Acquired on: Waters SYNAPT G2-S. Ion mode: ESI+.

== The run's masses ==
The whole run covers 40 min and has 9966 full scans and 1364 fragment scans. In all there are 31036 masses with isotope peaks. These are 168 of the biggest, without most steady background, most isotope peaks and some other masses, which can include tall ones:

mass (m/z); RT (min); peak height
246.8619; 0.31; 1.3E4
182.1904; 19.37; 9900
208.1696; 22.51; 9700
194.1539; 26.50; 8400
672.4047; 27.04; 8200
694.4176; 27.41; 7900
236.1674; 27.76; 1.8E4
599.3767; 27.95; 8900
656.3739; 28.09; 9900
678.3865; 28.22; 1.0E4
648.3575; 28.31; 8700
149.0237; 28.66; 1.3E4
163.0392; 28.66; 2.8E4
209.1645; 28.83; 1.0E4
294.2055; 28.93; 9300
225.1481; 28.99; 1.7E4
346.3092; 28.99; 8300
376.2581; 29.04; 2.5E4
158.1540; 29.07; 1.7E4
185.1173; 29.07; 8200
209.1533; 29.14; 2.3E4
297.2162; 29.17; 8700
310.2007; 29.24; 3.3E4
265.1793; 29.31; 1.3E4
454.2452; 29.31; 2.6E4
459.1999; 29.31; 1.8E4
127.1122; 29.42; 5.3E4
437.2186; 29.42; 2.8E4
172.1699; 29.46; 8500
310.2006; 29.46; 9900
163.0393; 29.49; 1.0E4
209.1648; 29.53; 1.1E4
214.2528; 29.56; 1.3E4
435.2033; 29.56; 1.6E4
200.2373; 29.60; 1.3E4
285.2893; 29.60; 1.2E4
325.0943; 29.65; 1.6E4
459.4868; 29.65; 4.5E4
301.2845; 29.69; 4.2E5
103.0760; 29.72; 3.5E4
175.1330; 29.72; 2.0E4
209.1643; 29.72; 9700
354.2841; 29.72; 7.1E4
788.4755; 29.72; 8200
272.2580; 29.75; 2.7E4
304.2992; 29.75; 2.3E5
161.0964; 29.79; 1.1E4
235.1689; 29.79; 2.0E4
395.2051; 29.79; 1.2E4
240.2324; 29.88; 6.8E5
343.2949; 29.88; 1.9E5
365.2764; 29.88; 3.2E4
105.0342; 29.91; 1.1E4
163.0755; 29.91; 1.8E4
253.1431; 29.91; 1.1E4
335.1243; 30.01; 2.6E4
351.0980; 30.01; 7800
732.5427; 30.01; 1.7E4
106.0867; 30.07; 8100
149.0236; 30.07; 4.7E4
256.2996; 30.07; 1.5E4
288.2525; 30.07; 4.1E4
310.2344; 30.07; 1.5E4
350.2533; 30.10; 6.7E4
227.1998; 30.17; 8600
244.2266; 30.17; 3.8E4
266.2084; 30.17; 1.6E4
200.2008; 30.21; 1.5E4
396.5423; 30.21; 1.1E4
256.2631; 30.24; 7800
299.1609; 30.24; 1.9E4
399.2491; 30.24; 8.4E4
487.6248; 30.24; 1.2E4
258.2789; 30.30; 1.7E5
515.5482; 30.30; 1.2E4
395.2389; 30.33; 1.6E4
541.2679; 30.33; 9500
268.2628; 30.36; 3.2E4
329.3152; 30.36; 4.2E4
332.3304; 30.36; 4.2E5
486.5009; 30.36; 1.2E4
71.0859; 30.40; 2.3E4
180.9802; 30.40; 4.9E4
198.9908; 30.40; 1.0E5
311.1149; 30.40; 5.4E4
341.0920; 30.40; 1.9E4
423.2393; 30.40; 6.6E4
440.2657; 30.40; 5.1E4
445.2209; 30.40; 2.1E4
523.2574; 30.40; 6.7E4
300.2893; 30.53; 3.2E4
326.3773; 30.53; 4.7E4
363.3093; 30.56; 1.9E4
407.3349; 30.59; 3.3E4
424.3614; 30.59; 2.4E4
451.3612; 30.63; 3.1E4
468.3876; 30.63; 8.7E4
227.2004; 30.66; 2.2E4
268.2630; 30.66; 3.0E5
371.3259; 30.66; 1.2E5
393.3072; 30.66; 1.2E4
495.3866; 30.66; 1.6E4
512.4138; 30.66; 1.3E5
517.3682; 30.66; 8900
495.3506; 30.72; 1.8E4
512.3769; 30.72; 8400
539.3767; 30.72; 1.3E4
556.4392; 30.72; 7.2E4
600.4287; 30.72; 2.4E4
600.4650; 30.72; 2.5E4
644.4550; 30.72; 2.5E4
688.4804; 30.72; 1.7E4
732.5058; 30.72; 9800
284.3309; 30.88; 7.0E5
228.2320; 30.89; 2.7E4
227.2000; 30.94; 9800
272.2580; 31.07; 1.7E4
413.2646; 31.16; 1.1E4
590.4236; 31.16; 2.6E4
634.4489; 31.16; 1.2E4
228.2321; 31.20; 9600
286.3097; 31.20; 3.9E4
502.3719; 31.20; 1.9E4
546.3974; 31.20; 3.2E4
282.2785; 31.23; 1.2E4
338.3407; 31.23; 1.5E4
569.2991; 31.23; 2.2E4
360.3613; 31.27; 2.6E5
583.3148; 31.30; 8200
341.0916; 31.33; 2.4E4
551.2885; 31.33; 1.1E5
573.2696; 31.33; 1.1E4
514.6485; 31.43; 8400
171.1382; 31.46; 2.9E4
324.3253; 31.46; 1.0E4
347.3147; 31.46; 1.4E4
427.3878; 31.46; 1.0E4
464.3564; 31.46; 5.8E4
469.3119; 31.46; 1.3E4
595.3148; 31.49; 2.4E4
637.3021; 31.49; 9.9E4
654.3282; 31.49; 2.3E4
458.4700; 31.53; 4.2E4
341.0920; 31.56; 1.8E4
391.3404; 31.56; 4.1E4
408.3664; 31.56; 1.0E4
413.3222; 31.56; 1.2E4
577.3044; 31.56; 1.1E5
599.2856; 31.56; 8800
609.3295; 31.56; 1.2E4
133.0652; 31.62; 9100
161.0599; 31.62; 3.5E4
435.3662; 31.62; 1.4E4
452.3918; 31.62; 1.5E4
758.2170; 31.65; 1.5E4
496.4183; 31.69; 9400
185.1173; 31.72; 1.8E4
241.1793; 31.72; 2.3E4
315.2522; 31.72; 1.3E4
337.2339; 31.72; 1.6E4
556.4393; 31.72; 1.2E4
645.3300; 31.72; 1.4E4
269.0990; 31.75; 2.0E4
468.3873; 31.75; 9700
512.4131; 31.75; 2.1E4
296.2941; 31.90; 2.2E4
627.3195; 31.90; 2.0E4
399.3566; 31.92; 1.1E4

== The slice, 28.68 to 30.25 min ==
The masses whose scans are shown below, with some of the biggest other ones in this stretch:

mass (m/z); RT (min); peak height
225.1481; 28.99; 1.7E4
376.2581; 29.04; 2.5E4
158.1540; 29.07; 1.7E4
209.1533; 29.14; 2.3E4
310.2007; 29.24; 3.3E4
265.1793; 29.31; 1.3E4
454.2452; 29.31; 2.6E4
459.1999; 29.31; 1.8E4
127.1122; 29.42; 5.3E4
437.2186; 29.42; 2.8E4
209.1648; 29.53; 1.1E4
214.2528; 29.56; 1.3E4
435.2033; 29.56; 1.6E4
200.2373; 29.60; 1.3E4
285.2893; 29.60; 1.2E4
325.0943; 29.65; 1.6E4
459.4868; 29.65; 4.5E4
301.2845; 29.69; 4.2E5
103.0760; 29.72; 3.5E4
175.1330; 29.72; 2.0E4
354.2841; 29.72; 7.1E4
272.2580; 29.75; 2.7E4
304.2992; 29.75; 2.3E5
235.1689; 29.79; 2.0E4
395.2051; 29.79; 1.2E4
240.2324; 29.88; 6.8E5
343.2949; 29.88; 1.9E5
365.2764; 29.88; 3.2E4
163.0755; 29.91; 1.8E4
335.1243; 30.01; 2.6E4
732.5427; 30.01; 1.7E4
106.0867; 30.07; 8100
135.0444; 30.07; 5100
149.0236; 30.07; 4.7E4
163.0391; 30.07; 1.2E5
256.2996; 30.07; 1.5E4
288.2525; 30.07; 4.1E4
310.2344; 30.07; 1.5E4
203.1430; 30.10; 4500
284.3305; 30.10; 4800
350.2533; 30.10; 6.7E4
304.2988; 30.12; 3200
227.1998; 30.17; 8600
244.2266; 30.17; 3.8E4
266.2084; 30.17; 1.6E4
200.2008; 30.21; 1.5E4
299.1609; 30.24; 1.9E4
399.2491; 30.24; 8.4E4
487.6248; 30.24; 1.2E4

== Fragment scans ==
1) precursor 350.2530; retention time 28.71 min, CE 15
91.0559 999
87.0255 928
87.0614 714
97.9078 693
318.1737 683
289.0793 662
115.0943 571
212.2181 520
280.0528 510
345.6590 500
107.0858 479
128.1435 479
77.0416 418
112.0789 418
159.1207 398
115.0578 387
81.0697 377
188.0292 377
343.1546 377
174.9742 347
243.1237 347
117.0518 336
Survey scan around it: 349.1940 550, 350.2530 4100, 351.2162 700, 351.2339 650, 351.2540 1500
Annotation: Fragments with one fitting formula: 128.1435 C8H18N+, 107.0858 C8H11+. No formula scored well. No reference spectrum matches.

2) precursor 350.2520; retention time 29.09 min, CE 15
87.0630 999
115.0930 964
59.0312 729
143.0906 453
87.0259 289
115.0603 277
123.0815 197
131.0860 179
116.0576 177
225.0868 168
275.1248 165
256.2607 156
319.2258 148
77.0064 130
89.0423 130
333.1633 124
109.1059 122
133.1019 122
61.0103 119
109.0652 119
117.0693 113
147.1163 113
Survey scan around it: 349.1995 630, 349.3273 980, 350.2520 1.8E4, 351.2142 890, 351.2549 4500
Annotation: Fragments with one fitting formula: 123.0815 C8H11O+. No formula scored well. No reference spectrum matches.

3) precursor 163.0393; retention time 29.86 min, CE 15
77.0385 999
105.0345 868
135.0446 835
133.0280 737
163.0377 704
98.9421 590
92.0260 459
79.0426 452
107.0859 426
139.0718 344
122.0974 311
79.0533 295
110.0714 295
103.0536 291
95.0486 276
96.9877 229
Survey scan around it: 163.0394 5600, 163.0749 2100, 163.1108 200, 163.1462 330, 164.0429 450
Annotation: Ion C9H7O3+, likely [M+H]+ of C9H6O3; structure open. Estimated probability 0.83.
Peak formulas, by exact mass: 77.0385 = C6H5+ loss of C3H2O3; 79.0533 = C6H7+ loss of C3O3; 105.0345 = C7H5O+ loss of C2H2O2; 133.0280 = C8H5O2+ loss of CH2O; 135.0446 = C8H7O2+ loss of CO; 163.0377 = C9H7O3+ precursor
Structure candidates for C9H6O3 [M+H]+, most likely first: 4-Methylphthalic anhydride, Cc1ccc2c(c1)C(=O)OC2=O, p=0.17; 3-hydroxycumarine, O=c1oc2ccccc2cc1O, p=0.10; 3-Methylphthalic anhydride, Cc1cccc2c1C(=O)OC2=O, p=0.06; something else, p=0.67

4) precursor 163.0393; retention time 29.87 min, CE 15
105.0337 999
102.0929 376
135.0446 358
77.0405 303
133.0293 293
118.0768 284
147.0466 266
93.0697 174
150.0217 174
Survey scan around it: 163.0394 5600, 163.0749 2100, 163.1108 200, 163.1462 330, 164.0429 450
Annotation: Tentative composition C9H7O3+. Estimated probability 0.84.
Peak formulas, by exact mass: 105.0337 = C7H5O+ loss of C2H2O2; 133.0293 = C8H5O2+ loss of CH2O; 135.0446 = C8H7O2+ loss of CO
Structure candidates for C9H6O3 [M+H]+, most likely first: c1cc2cocc2c2c1OCO2, p=0.08; 3-hydroxycumarine, O=c1oc2ccccc2cc1O, p=0.05; furo[3,4-f][1,3]benzodioxole, c1occ2cc3c(cc12)OCO3, p=0.05; something else, p=0.82

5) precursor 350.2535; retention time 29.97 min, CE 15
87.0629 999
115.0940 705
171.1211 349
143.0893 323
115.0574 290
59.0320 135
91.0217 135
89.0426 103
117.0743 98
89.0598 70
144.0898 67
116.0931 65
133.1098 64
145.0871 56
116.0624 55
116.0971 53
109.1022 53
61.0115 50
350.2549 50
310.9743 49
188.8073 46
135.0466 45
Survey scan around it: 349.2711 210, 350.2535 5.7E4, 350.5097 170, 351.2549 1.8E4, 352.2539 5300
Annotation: Fragments with one fitting formula: 109.1022 C8H13+, 89.0598 C4H9O2+. No formula scored well. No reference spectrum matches.

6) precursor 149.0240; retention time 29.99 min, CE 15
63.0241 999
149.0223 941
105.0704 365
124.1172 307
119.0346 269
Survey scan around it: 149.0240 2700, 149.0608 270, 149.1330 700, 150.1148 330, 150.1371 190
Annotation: The ion is C8H5O3+. This scan alone may not settle the call. Estimated probability 0.97.
Peak formulas, by exact mass: 63.0241 = C5H3+ loss of C3H2O3; 149.0223 = C8H5O3+ precursor

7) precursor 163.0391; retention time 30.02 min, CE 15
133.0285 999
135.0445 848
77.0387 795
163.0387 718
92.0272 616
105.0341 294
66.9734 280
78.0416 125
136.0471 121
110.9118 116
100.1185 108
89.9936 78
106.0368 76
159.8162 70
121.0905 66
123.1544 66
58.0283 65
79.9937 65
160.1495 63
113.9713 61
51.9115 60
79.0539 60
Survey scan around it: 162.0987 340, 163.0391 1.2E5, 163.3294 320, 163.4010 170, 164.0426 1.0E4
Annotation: Ion C9H7O3+, likely [M+H]+ of C9H6O3; structure open. Estimated probability 0.90.
Peak formulas, by exact mass: 77.0387 = C6H5+ loss of C3H2O3; 79.0539 = C6H7+ loss of C3O3; 105.0341 = C7H5O+ loss of C2H2O2; 133.0285 = C8H5O2+ loss of CH2O; 135.0445 = C8H7O2+ loss of CO; 163.0387 = C9H7O3+ precursor
Structure candidates for C9H6O3 [M+H]+, most likely first: 3-hydroxycumarine, O=c1oc2ccccc2cc1O, p=0.23; 4-Methylphthalic anhydride, Cc1ccc2c(c1)C(=O)OC2=O, p=0.07; 3-Methylphthalic anhydride, Cc1cccc2c1C(=O)OC2=O, p=0.05; something else, p=0.65

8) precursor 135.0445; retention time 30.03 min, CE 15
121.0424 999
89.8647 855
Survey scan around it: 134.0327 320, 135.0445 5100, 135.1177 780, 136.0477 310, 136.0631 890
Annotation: Comes out with scan 7, whose fragments include this mass, so it may be a piece formed before the scan. From this scan alone: The ion is C8H7O2+. May be an in-source fragment. Some main peaks are unassigned, so the spectrum may be mixed.

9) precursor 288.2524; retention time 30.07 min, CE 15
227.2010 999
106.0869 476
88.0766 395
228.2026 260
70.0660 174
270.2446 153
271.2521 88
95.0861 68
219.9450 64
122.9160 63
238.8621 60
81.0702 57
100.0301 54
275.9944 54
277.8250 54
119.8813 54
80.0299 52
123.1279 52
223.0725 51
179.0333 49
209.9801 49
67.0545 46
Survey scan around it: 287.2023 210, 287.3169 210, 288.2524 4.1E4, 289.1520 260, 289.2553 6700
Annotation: [M+H]+ of C16H33NO3. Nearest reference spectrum Lauryl diethanolamide, CCCCCCCCCCCC(=O)N(CCO)CCO; the fit is partial, so an isomer is as likely. Branching and double-bond position are not determined by this spectrum. Class: Lipids and lipid-like molecules / Fatty Acyls.
Peak formulas, by exact mass: 67.0545 = C5H7+; 70.0660 = C4H8N+; 81.0702 = C6H9+; 88.0766 = C4H10NO+; 95.0861 = C7H11+; 106.0869 = C4H12NO2+; 227.2010 = C14H27O2+ loss of C2H7NO; 270.2446 = C16H32NO2+ loss of H2O

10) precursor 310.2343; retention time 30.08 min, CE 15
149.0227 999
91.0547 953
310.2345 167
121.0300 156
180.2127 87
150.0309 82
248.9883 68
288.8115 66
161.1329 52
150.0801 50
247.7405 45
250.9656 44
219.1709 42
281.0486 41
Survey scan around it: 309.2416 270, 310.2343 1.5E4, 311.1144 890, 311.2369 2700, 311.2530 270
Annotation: Comes out with scan 9, and the two masses fit one molecule, C16H33NO3, as [M+H]+ there and [M+Na]+ here. The ion is then C16H33NNaO3+.

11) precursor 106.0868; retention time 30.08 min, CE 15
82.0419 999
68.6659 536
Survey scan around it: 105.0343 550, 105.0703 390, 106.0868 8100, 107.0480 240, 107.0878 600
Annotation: Appears at about the same time as scan 9, whose fragments include this mass, so it may be a piece formed before the scan. Without that clue: Tentative composition C4H12NO2+. May be an in-source fragment. Some main peaks are unassigned, so the spectrum may be mixed.

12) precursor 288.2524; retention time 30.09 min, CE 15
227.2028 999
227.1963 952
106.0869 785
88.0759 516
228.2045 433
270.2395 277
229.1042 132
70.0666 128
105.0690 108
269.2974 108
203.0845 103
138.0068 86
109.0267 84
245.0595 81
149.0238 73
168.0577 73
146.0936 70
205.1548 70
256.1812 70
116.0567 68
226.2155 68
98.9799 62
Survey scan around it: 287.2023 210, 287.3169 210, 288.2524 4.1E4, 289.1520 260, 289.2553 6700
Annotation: The ion is C16H34NO3+.

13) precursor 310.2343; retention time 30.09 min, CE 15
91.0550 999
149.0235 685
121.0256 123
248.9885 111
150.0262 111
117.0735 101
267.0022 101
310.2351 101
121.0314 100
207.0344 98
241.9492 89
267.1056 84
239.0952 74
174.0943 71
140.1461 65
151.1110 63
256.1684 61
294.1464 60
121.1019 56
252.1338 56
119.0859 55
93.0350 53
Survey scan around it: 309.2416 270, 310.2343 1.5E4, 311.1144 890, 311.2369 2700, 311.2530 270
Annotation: Appears at about the same time as scan 9, and together they fit one molecule, C16H33NO3, as [M+H]+ there and [M+Na]+ here. That would make the ion C16H33NNaO3+.

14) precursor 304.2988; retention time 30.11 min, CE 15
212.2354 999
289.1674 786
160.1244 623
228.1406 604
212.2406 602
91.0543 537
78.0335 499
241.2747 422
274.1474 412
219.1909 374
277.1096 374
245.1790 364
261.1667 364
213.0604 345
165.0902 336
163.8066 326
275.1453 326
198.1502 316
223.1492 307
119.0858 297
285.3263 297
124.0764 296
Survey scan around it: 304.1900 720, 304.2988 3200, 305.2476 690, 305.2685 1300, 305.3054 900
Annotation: Tentative composition C21H38N+. This scan alone may not settle the call. Some main peaks are unassigned, so the spectrum may be mixed.

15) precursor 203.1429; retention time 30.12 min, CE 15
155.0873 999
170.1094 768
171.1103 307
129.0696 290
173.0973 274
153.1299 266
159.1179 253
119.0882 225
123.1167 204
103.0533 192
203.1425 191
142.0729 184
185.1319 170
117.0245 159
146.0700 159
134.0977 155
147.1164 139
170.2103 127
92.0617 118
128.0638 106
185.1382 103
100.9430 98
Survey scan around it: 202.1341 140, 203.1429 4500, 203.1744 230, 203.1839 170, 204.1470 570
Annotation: Tentative composition C14H19O+. This scan alone may not settle the call. Some main peaks are unassigned, so the spectrum may be mixed.

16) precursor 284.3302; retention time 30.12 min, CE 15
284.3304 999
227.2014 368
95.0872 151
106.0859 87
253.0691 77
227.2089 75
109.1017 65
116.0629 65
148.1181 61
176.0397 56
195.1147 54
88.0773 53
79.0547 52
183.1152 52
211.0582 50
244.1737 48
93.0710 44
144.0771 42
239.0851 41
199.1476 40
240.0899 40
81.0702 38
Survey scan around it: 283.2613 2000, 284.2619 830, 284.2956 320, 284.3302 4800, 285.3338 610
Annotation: Fragments with one fitting formula: 81.0702 C6H9+, 79.0547 C6H7+. No formula scored well. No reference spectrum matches.

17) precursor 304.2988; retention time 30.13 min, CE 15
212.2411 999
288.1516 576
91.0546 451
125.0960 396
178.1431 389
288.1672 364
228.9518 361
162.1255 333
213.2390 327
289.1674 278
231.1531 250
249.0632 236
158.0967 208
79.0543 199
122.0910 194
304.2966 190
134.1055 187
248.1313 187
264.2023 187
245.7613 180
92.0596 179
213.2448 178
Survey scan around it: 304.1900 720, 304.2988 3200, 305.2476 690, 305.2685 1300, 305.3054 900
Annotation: Tentative composition C21H38N+. Some main peaks are unassigned, so the spectrum may be mixed.

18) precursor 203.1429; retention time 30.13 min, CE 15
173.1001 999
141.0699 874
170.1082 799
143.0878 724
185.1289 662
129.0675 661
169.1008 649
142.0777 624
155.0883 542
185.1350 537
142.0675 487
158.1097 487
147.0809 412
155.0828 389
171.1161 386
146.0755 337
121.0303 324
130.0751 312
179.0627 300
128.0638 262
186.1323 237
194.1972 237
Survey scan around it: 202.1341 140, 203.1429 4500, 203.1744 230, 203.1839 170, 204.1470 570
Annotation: Tentative composition C14H19O+.

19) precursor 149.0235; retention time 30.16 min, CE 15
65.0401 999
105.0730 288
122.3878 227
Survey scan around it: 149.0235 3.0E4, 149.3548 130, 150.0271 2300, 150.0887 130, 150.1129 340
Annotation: The ion is C8H5O3+. This scan alone may not settle the call. Estimated probability 0.98.
Peak formulas, by exact mass: 65.0401 = C5H5+ loss of C3O3

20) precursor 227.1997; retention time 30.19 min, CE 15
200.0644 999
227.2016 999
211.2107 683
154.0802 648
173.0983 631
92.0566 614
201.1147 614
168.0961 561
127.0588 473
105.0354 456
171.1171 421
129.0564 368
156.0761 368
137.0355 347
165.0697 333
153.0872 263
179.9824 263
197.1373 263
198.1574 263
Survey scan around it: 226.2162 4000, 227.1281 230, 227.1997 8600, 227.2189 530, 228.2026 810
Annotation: The ion is C14H27O2+. Another ion of the same compound would help confirm this. Some main peaks are unassigned, so the spectrum may be mixed.

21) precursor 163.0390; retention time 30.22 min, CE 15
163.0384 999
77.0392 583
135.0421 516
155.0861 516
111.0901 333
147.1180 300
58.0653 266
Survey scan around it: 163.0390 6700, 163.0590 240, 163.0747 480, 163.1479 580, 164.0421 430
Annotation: Tentative composition C9H7O3+.

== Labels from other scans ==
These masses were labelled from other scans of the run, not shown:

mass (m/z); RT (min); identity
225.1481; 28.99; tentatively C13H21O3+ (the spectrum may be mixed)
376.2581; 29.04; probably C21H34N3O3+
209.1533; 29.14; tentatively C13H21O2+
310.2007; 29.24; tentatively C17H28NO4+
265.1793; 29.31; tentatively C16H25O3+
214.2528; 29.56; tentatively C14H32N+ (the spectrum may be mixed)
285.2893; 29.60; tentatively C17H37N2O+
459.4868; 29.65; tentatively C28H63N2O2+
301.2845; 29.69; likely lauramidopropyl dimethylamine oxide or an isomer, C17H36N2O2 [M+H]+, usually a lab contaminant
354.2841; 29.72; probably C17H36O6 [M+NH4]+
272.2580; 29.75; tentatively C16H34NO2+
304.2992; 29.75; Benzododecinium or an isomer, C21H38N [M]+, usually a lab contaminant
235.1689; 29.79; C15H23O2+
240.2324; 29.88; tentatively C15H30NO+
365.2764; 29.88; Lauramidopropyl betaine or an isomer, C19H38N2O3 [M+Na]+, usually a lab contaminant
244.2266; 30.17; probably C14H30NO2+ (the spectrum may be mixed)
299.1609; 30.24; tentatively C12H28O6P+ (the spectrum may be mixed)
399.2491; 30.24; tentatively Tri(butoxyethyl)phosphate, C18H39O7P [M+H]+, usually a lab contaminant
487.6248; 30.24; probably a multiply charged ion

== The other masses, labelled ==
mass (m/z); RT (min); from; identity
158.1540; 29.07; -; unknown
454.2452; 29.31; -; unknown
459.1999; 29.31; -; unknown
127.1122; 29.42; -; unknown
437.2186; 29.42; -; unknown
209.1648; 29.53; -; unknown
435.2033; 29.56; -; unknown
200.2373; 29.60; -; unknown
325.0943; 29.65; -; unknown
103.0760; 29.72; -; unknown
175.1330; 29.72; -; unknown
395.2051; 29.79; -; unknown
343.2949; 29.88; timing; probably [M+H]+ of the molecule that gives 365.2764 (Lauramidopropyl betaine or an isomer), usually a lab contaminant
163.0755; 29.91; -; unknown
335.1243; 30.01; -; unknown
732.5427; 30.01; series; likely an ethoxylated polymer, one of a series 44.026 Da apart in neutral mass
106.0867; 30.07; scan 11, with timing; C4H12NO2+, probably an in-source fragment of the molecule that gives 288.2525 (tentatively Lauryl diethanolamide or an isomer), usually a lab contaminant
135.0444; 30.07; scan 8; probably C8H7O2+ (the spectrum may be mixed)
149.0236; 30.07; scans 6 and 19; probably C8H5O3+
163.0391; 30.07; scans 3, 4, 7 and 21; probably C9H6O3 [M+H]+
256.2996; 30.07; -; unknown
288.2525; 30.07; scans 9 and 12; tentatively Lauryl diethanolamide or an isomer, C16H33NO3 [M+H]+, usually a lab contaminant
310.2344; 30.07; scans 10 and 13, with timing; probably [M+Na]+ of the molecule that gives 288.2525 (tentatively Lauryl diethanolamide or an isomer), usually a lab contaminant
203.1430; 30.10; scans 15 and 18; tentatively C14H19O+ (the spectrum may be mixed)
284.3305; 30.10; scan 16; unknown
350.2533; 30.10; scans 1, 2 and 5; unknown
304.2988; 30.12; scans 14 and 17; tentatively C21H38N+ (the spectrum may be mixed)
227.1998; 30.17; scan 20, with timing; probably [M+H-NH3]+ of the molecule that gives 244.2266 (C14H29NO2)
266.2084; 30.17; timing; probably [M+Na]+ of the molecule that gives 244.2266 (C14H29NO2)
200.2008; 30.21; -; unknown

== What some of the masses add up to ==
- At 29.88 min, 2 masses probably come from one molecule, Lauramidopropyl betaine or an isomer (C19H38N2O3), usually a lab contaminant: 365.2764 [M+Na]+ and 343.2949 [M+H]+.
- At 30.07 min, 3 masses probably come from one molecule, tentatively Lauryl diethanolamide or an isomer (C16H33NO3), usually a lab contaminant: 288.2525 [M+H]+, 310.2344 [M+Na]+ and 106.0867 fragment.
- At 30.17 min, 3 masses probably come from one molecule, C14H29NO2: 244.2266 [M+H]+, 266.2084 [M+Na]+ and 227.1998 [M+H-NH3]+.